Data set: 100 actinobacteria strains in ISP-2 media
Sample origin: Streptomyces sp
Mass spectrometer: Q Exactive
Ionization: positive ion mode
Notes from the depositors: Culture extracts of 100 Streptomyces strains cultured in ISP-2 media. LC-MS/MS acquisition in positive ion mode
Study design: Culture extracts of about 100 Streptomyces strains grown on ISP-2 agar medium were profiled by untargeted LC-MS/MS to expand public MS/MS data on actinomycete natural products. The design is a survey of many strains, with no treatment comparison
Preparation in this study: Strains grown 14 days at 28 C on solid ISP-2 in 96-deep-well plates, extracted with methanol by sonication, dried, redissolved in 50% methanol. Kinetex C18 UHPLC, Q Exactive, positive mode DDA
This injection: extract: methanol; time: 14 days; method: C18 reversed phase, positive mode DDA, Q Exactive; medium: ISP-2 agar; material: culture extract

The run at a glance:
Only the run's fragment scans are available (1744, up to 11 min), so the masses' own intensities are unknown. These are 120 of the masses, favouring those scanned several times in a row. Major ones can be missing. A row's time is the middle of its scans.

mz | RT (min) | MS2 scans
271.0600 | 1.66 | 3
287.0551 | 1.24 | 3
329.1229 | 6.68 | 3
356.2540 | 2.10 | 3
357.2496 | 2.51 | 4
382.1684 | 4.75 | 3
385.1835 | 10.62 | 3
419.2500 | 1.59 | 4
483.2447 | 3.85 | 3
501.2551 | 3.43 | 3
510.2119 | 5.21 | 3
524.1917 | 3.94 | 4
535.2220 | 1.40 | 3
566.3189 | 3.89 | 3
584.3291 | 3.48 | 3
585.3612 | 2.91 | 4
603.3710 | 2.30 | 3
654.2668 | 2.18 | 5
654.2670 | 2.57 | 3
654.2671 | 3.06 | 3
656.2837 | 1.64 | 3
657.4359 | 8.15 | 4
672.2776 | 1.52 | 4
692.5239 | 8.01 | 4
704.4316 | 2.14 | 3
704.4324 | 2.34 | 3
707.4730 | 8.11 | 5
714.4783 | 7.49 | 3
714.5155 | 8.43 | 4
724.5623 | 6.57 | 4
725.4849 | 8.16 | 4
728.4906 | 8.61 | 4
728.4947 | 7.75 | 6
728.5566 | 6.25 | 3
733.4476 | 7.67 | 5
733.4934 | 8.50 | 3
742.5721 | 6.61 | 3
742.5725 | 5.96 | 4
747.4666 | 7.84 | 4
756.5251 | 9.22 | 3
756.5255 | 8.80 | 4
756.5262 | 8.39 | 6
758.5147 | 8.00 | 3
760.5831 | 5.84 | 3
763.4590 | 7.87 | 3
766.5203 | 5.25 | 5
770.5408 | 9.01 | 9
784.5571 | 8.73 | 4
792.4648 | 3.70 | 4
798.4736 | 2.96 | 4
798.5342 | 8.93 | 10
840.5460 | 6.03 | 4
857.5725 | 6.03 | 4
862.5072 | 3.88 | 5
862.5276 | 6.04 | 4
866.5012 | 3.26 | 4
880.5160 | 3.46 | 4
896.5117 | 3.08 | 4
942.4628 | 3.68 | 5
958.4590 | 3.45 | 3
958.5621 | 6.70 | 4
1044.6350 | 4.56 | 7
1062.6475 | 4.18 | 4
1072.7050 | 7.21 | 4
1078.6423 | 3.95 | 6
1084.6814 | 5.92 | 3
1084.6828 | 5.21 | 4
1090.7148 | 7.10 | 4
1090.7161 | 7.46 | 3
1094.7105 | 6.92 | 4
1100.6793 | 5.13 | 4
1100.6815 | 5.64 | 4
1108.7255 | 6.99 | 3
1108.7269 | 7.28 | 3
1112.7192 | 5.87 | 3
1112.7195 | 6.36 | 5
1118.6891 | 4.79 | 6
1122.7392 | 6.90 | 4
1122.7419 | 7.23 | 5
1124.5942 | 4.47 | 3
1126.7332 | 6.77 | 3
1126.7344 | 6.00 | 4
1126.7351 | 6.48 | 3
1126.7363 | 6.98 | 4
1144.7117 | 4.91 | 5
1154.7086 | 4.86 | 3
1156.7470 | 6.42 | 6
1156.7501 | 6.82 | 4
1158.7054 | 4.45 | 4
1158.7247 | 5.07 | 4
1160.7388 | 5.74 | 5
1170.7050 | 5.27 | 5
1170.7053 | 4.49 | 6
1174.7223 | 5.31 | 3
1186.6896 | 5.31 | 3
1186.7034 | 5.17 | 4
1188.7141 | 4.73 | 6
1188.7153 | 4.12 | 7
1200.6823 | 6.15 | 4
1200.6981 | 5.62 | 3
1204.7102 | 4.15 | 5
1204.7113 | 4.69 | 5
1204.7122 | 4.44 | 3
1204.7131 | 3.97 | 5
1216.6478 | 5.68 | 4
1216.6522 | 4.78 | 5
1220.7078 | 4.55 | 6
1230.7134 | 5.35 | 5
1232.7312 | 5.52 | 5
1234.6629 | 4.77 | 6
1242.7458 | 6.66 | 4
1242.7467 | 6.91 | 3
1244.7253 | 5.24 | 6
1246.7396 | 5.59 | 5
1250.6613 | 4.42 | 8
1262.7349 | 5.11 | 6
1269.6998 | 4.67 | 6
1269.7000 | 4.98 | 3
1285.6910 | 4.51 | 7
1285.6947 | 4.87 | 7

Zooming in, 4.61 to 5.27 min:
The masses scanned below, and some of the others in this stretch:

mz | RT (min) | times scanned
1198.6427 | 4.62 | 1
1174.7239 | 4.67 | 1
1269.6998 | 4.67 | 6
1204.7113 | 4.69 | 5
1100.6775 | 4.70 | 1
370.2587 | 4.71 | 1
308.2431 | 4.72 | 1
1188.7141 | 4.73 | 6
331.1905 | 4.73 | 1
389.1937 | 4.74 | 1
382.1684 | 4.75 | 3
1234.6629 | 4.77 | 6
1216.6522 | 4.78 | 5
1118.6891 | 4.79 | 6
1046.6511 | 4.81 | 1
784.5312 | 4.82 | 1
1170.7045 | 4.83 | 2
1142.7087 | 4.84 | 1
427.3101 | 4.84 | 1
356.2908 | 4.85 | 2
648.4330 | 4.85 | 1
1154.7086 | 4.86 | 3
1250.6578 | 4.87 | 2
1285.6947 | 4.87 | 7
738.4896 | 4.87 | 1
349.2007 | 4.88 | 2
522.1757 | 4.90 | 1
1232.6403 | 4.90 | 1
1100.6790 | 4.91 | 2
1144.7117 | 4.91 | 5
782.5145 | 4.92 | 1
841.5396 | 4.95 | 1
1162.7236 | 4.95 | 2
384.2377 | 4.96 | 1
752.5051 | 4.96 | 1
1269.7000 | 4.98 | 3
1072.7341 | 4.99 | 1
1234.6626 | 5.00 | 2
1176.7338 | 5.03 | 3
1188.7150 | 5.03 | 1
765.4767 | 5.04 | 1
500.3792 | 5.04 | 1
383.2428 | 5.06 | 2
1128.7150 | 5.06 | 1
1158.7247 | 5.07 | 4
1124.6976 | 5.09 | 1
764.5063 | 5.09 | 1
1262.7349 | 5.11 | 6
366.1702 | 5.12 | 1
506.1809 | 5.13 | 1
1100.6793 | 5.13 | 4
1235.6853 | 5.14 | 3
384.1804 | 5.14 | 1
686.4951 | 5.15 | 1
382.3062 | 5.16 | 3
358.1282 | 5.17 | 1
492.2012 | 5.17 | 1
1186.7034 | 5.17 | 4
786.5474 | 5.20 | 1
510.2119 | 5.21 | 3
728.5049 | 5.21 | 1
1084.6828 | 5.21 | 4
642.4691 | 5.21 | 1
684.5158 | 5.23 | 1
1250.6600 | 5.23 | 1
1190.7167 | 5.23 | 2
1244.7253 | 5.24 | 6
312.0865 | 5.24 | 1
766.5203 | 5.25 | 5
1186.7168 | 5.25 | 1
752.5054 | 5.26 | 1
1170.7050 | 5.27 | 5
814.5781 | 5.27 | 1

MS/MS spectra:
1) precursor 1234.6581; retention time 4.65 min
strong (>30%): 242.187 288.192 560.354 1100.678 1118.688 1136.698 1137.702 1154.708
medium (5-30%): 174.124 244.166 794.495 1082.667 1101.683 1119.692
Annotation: By mass alone: 174.124 C7H16N3O2+.

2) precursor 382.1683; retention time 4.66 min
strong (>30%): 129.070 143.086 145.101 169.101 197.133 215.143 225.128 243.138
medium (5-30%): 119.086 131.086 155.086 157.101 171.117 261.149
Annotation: Composition C19H28NO5S+; not identified further. Confidence 0.98.
Peak assignments: 119.086 C9H11+; 129.070 C10H9+; 131.086 C10H11+; 143.086 C11H11+; 145.101 C11H13+; 155.086 C12H11+; 157.101 C12H13+; 169.101 C13H13+; 171.117 C13H15+; 197.133 C15H17+; 215.143 C15H19O+; 225.128 C16H17O+; 243.138 C16H19O2+; 261.149 C16H21O3+

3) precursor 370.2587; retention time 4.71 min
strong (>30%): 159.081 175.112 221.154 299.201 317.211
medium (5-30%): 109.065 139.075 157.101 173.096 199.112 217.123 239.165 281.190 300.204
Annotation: C20H36NO5+; most likely C20H32O5 as [M+NH4]+. No structure assigned. Confidence 0.98.
Peak assignments: 109.065 C7H9O+; 139.075 C8H11O2+; 157.101 C12H13+; 159.081 C11H11O+; 173.096 C12H13O+; 175.112 C12H15O+; 199.112 C14H15O+; 221.154 C14H21O2+; 239.165 C14H23O3+; 281.190 C20H25O+; 299.201 C20H27O2+; 317.211 C20H29O3+ (loss of 2 H2O + NH3)
Chance of each structure for C20H32O5 [M+NH4]+: 13,14-dihydro-15-keto Prostaglandin E2, CCCCCC(=O)CCC1C(O)CC(=O)C1CC=CCCCC(=O)O, p=0.06; PGI2, CCCCCC(O)C=CC1C(O)CC2OC(=CCCCC(=O)O)CC21, p=0.05; other, p=0.89

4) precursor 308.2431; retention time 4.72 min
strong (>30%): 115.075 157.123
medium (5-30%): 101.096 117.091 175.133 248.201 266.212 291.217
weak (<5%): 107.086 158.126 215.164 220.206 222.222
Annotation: C15H34NO5+; most likely C15H30O5 as [M+NH4]+. No structure assigned. Confidence 0.95.
Peak assignments: 101.096 C6H13O+; 115.075 C6H11O2+; 117.091 C6H13O2+; 157.123 C9H17O2+; 175.133 C9H19O3+; 291.217 C15H31O5+ (loss of NH3)

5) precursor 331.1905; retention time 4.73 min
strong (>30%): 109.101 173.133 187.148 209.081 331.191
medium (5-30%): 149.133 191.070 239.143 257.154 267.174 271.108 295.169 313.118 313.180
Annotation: Composition C20H27O4+; not identified further. Confidence 0.99.
Peak assignments: 109.101 C8H13+; 149.133 C11H17+; 173.133 C13H17+; 187.148 C14H19+; 191.070 C11H11O3+; 209.081 C11H13O4+; 239.143 C17H19O+ (loss of C3H8O3); 257.154 C17H21O2+ (loss of C3H6O2); 267.174 C19H23O+ (loss of CH2O2 + H2O); 295.169 C20H23O2+ (loss of 2 H2O); 313.180 C20H25O3+ (loss of H2O); 331.191 C20H27O4+ (precursor)

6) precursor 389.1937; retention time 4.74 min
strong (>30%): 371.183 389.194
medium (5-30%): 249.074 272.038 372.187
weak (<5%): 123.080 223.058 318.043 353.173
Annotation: Best ion formula, uncertain: C20H30NaO6+. Confidence 0.86.
Peak assignments: 223.058 C9H12NaO5+; 249.074 C11H14NaO5+; 371.183 C20H28NaO5+ (loss of H2O); 389.194 C20H30NaO6+ (precursor)

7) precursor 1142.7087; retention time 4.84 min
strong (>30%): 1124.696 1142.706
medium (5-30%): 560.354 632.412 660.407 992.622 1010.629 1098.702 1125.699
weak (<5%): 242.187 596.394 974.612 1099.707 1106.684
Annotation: Losses from the precursor: H2O to 1124.696.

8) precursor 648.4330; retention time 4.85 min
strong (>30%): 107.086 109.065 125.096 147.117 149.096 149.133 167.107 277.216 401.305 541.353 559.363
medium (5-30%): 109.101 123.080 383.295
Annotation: By mass alone: 167.107 C10H15O2+, 149.133 C11H17+, 149.096 C10H13O+, 147.117 C11H15+, 125.096 C8H13O+, 123.080 C8H11O+, 109.101 C8H13+, 109.065 C7H9O+, 107.086 C8H11+.

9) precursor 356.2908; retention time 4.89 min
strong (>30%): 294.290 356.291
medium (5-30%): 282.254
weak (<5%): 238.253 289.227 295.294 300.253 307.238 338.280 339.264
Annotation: C19H38N3O3+; most likely C19H37N3O3 as [M+H]+. No structure assigned. Confidence 0.89.
Peak assignments: 282.254 C16H32N3O+ (loss of C3H6O2); 294.290 C18H36N3+ (loss of CH2O3); 300.253 C17H34NO3+ (loss of C2H4N2); 338.280 C19H36N3O2+ (loss of H2O); 356.291 C19H38N3O3+ (precursor)

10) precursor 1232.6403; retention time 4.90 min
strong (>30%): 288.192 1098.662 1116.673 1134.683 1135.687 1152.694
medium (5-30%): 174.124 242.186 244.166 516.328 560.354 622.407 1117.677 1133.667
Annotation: By mass alone: 174.124 C7H16N3O2+.

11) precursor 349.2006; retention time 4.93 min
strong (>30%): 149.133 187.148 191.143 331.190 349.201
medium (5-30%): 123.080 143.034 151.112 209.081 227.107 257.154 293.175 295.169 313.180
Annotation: Composition C20H29O5+; not identified further. Confidence 1.00.
Peak assignments: 123.080 C8H11O+; 143.034 C6H7O4+; 149.133 C11H17+; 151.112 C10H15O+; 187.148 C14H19+; 191.143 C13H19O+; 209.081 C11H13O4+; 257.154 C17H21O2+ (loss of C3H8O3); 293.175 C17H25O4+ (loss of C3H4O); 295.169 C20H23O2+ (loss of 3 H2O); 313.180 C20H25O3+ (loss of 2 H2O); 331.190 C20H27O4+ (loss of H2O); 349.201 C20H29O5+ (precursor)

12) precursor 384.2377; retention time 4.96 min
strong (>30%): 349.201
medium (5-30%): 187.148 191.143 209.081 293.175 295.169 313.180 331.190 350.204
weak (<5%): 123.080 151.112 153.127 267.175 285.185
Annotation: C20H34NO6+; most likely C20H30O6 as [M+NH4]+. No structure assigned. Confidence 0.74.
Peak assignments: 123.080 C8H11O+; 151.112 C10H15O+; 153.127 C10H17O+; 187.148 C14H19+; 191.143 C13H19O+; 209.081 C11H13O4+; 285.185 C19H25O2+; 293.175 C17H25O4+ (loss of C3H9NO2); 295.169 C20H23O2+; 313.180 C20H25O3+; 331.190 C20H27O4+ (loss of 2 H2O + NH3); 349.201 C20H29O5+ (loss of H2O + NH3)

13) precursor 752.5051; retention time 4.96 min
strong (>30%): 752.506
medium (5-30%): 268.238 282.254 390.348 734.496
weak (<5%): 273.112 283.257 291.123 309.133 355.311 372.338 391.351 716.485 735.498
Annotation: Level 4: C42H64F2N7O3+.
Peak assignments: 268.238 C15H30N3O+; 282.254 C16H32N3O+; 734.496 C42H62F2N7O2+ (loss of H2O); 752.506 C42H64F2N7O3+ (precursor)

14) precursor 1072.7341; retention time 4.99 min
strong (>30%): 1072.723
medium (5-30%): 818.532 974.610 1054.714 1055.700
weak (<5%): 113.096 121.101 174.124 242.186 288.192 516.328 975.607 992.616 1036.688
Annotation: By mass alone: 174.124 C7H16N3O2+, 121.101 C9H13+, 113.096 C7H13O+.

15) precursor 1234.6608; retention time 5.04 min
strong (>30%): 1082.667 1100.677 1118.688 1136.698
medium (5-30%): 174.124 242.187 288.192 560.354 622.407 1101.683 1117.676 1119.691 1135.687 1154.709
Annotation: [M+H]+ of C63H99N3O19S; a weak lead is CC(=CC=CC=CCCC=CC(C)C(O)C(C)C(O)C=CC=CC=CC=CC=CC=CCC(OS(=O)(=O)O)C(C)C(=O)CC(O)CC(O)C=CCC(O)CC(O)CC(O)C1OC1CC(O)CC(O)C=CCC(O)CC(O)CCCN=C(N)N)C(=O)O or something close to it. Confidence 0.51.
Peak assignments: 174.124 C7H16N3O2+; 242.187 C12H24N3O2+; 288.192 C13H26N3O4+; 1117.676 C60H97N2O17+; 1118.688 C60H98N2O17+•; 1135.687 C60H99N2O18+ (loss of C3HNOS); 1136.698 C63H98N3O15+ (loss of H2O4S); 1154.709 C63H100N3O16+ (loss of SO3)
Chance of each structure for C63H99N3O19S [M+H]+: CC(=CC=CC=CCCC=CC(C)C(O)C(C)C(O)C=CC=CC=CC=CC=CC=CCC(OS(=O)(=O)O)C(C)C(=O)CC(O)CC(O)C=CCC(O)CC(O)CC(O)C1OC1CC(O)CC(O)C=CCC(O)CC(O)CCCN=C(N)N)C(=O)O, p=0.10; CC(=CC=CC=CCCC=CC(C)C(O)C(C)C(O)C=CC=CC=CC=CC=CC=CC(OS(=O)(=O)O)C(C)C1(C(O)CC(O)C=CCC(O)CC(O)CC(O)C=CCC(O)CC(O)C=CCC(O)CC(O)CCCN=C(N)N)OCCO1)C(=O)O, p=0.05; other, p=0.85

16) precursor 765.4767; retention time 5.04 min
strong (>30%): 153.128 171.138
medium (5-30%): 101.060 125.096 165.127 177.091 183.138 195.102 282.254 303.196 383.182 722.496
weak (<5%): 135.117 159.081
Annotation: Best ion formula, uncertain: C42H69O12+. Confidence 0.54.
Peak assignments: 101.060 C5H9O2+; 125.096 C8H13O+; 135.117 C10H15+; 153.128 C10H17O+; 159.081 C11H11O+; 165.127 C11H17O+; 171.138 C10H19O2+; 177.091 C11H13O2+; 183.138 C11H19O2+; 195.102 C11H15O3+; 303.196 C19H27O3+

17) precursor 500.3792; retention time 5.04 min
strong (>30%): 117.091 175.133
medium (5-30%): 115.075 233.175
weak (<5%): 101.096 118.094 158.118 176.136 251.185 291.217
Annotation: Likely PPG (8), CC(O)COC(C)COC(C)COC(C)COC(C)COC(C)COC(C)COC(C)CO (C24H50O9, [M+NH4]+). Confidence 0.77. Class: Organooxygen compounds.
Peak assignments: 115.075 C6H11O2+; 117.091 C6H13O2+; 175.133 C9H19O3+; 233.175 C12H25O4+
Chance of each structure for C24H50O9 [M+NH4]+: PPG (8), CC(O)COC(C)COC(C)COC(C)COC(C)COC(C)COC(C)COC(C)CO, p=0.77; OCCCOCCCOCCCOCCCOCCCOCCCOCCCOCCCO, p=0.05; CC(O)COC(C)COC(C)COC(C)COCC(C)OCC(C)OCC(C)OCC(C)O, p=0.04; other, p=0.14

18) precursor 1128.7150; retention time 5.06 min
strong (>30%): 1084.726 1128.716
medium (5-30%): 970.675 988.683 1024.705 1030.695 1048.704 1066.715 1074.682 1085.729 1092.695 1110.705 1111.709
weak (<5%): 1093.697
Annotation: Best ion formula, uncertain: C58H102N3O18+. Confidence 0.58.
Peak assignments: 988.683 C55H94N3O12+; 1024.705 C55H98N3O14+; 1030.695 C57H96N3O13+; 1048.704 C57H98N3O14+ (loss of CH4O4); 1066.715 C57H100N3O15+ (loss of CH2O3); 1074.682 C58H96N3O15+ (loss of 3 H2O); 1084.726 C57H102N3O16+ (loss of CO2); 1092.695 C58H98N3O16+ (loss of 2 H2O); 1110.705 C58H100N3O17+ (loss of H2O); 1128.716 C58H102N3O18+ (precursor)

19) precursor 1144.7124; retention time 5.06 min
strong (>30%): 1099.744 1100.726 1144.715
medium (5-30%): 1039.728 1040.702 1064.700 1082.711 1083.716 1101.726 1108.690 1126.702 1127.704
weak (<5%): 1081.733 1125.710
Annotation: Losses from the precursor: H2O to 1126.702, 2 H2O to 1108.690, CO2 to 1100.726.

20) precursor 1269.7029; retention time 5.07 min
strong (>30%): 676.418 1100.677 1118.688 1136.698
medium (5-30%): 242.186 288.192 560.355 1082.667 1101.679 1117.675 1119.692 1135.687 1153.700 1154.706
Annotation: Not annotated.

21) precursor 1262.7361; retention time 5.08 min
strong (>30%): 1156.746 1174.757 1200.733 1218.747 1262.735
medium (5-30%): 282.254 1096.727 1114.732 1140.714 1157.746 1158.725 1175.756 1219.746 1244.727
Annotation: Losses from the precursor: H2O to 1244.727, CO2 to 1218.747.

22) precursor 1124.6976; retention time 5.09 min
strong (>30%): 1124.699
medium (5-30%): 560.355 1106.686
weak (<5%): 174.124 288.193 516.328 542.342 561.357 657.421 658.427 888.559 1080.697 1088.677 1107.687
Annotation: Losses from the precursor: H2O to 1106.686, 2 H2O to 1088.677. By mass alone: 174.124 C7H16N3O2+.

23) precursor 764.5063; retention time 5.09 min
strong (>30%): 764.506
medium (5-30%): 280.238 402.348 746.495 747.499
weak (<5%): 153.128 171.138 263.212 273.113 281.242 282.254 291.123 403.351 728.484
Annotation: Losses from the precursor: H2O to 746.495. By mass alone: 153.128 C10H17O+.

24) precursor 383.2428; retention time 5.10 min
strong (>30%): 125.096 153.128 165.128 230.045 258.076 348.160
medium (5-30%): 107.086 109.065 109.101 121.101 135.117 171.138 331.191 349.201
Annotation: C21H35O6+; most likely C21H34O6 as [M+H]+. No structure assigned. Confidence 0.91.
Peak assignments: 107.086 C8H11+; 109.065 C7H9O+; 109.101 C8H13+; 121.101 C9H13+; 125.096 C8H13O+; 135.117 C10H15+; 153.128 C10H17O+; 165.128 C11H17O+; 171.138 C10H19O2+; 331.191 C20H27O4+; 349.201 C20H29O5+

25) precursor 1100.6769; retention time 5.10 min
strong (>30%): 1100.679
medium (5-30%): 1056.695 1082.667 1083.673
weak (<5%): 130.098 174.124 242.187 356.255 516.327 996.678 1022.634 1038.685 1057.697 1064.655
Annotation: Losses from the precursor: H2O to 1082.667, 2 H2O to 1064.655. By mass alone: 174.124 C7H16N3O2+, 130.098 C5H12N3O+.

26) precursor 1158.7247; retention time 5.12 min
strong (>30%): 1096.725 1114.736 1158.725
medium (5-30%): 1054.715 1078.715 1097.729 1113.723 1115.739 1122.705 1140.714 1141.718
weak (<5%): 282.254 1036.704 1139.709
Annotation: Best ion formula, uncertain: C64H104NO17+. Another ion of the same compound would help confirm this.

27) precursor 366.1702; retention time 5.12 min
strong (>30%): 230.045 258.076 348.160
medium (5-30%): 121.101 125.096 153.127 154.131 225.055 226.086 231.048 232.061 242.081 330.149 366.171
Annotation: Composition C22H24NO4+; not identified further. Confidence 0.98.
Peak assignments: 121.101 C9H13+; 125.096 C8H13O+; 153.127 C10H17O+; 225.055 C14H9O3+; 226.086 C14H12NO2+; 230.045 C12H8NO4+; 232.061 C12H10NO4+; 242.081 C14H12NO3+; 258.076 C14H12NO4+; 330.149 C22H20NO2+ (loss of 2 H2O); 348.160 C22H22NO3+ (loss of H2O); 366.171 C22H24NO4+ (precursor)

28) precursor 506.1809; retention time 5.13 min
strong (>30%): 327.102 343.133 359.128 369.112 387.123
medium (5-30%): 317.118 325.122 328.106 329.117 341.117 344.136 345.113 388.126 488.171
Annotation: C28H28NO8+; most likely C28H27NO8 as [M+H]+. No structure assigned. Confidence 0.85.
Peak assignments: 317.118 C21H17O3+; 325.122 C23H17O2+; 327.102 C22H15O3+; 329.117 C22H17O3+; 341.117 C23H17O3+; 343.133 C23H19O3+; 345.113 C22H17O4+; 359.128 C23H19O4+; 369.112 C24H17O4+; 387.123 C24H19O5+; 488.171 C28H26NO7+ (loss of H2O)

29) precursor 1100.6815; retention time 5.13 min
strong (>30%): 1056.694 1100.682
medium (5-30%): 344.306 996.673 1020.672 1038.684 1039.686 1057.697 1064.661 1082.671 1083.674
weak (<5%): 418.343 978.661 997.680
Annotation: Losses from the precursor: H2O to 1082.671, 2 H2O to 1064.661, CO2 to 1056.694.

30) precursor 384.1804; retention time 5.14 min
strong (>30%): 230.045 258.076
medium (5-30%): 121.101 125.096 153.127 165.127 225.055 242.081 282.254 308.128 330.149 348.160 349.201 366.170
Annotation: Composition C22H26NO5+; not identified further. Confidence 1.00.
Peak assignments: 121.101 C9H13+; 125.096 C8H13O+; 153.127 C10H17O+; 165.127 C11H17O+; 225.055 C14H9O3+; 230.045 C12H8NO4+; 242.081 C14H12NO3+; 258.076 C14H12NO4+; 308.128 C19H18NO3+ (loss of C3H8O2); 330.149 C22H20NO2+ (loss of 3 H2O); 348.160 C22H22NO3+ (loss of 2 H2O); 366.170 C22H24NO4+ (loss of H2O)

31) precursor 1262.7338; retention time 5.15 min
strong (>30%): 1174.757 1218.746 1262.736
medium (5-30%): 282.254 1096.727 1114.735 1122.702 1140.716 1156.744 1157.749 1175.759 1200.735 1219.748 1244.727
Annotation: Losses from the precursor: H2O to 1244.727, CO2 to 1218.746.

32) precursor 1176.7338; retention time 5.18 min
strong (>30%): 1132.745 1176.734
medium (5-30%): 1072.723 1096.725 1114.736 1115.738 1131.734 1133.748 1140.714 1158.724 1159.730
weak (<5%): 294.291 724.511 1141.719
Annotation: Losses from the precursor: H2O to 1158.724, 2 H2O to 1140.714, CO2 to 1132.745.

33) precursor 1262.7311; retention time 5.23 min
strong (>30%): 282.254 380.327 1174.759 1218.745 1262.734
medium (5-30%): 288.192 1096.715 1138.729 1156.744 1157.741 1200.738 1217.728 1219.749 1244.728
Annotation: Losses from the precursor: CO2 to 1218.745.

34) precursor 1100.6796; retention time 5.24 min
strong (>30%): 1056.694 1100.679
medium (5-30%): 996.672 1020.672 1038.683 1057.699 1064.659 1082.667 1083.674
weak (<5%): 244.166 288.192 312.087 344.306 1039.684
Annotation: Losses from the precursor: H2O to 1082.667, 2 H2O to 1064.659.

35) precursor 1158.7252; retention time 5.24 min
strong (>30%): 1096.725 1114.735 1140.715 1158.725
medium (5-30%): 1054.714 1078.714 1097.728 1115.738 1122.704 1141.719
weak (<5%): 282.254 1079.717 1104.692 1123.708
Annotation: Losses from the precursor: H2O to 1140.715, 2 H2O to 1122.704, CO2 to 1114.735.

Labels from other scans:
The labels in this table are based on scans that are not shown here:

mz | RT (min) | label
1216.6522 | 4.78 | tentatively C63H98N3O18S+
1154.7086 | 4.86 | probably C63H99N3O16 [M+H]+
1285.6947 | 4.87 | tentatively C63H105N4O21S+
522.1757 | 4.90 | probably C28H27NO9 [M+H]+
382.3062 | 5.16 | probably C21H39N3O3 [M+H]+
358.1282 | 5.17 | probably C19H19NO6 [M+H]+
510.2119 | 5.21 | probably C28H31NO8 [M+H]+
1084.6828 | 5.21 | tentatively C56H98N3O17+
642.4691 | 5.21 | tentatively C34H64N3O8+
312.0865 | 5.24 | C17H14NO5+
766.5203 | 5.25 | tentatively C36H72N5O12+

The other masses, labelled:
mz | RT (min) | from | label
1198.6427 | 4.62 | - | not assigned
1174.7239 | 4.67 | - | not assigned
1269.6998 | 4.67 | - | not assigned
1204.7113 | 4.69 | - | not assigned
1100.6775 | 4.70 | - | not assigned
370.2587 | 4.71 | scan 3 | probably C20H32O5 [M+NH4]+
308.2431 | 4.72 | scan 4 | probably C15H30O5 [M+NH4]+
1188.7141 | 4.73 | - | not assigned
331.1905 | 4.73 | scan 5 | C20H27O4+
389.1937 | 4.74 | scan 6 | tentatively C20H30NaO6+
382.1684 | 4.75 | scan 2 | C19H28NO5S+
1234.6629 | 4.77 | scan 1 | not assigned
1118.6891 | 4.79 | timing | probably [M+H-2H2O]+ of the molecule that gives 1154.7086 (C63H99N3O16)
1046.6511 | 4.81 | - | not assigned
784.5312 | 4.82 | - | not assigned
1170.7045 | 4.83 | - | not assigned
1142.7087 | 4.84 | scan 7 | not assigned
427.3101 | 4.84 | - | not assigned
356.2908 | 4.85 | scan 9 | probably C19H37N3O3 [M+H]+
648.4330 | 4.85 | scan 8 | not assigned
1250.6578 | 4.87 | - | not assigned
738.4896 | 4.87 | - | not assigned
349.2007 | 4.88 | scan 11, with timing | probably [M+H-H2O]+ of the molecule that gives 384.2377 (C20H30O6)
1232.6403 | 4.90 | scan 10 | not assigned
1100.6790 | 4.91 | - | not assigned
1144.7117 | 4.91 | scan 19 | not assigned
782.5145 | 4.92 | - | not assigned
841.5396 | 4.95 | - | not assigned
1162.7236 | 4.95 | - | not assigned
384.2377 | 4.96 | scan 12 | probably C20H30O6 [M+NH4]+
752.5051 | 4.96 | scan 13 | C42H64F2N7O3+
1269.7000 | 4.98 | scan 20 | not assigned
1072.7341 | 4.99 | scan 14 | not assigned
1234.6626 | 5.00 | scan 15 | tentatively CC(=CC=CC=CCCC=CC(C)C(O)C(C)C(O)C=CC=CC=CC=CC=CC=CCC(OS(=O)(=O)O)C(C)C(=O)CC(O)CC(O)C=CCC(O)CC(O)CC(O)C1OC1CC(O)CC(O)C=CCC(O)CC(O)CCCN=C(N)N)C(=O)O or an isomer, C63H99N3O19S [M+H]+
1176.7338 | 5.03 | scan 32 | not assigned
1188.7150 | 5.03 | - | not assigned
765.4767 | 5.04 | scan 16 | tentatively C42H69O12+
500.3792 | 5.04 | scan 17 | likely PPG (8), C24H50O9 [M+NH4]+, usually a lab contaminant
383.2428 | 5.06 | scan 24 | probably C21H34O6 [M+H]+
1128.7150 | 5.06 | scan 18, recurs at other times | tentatively C58H102N3O18+ (perhaps background, or a peak's tail)
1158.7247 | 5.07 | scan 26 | tentatively C64H104NO17+
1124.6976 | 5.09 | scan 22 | not assigned
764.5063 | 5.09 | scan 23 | not assigned
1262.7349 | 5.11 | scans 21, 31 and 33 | not assigned
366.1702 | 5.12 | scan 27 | C22H24NO4+
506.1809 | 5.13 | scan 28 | probably C28H27NO8 [M+H]+
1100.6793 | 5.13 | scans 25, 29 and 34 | not assigned
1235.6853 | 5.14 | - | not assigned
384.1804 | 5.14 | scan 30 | C22H26NO5+
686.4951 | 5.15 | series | probably a PEG-type polymer or detergent, in a series 44.026 Da apart in neutral mass
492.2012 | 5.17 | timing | probably [M+H-H2O]+ of the molecule that gives 510.2119 (C28H31NO8)
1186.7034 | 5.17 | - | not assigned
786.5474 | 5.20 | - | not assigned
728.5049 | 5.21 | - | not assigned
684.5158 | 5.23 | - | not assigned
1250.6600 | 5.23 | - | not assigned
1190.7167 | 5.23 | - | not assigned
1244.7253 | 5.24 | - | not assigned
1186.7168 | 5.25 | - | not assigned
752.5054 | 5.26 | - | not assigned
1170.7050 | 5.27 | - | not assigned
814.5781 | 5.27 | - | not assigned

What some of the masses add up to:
- At 4.86 min, 2 masses probably come from one molecule, C63H99N3O16: 1154.7086 [M+H]+ and 1118.6891 [M+H-2H2O]+.
- At 4.96 min, 2 masses probably come from one molecule, C20H30O6: 384.2377 [M+NH4]+ and 349.2007 [M+H-H2O]+.
- At 5.21 min, 2 masses probably come from one molecule, C28H31NO8: 510.2119 [M+H]+ and 492.2012 [M+H-H2O]+.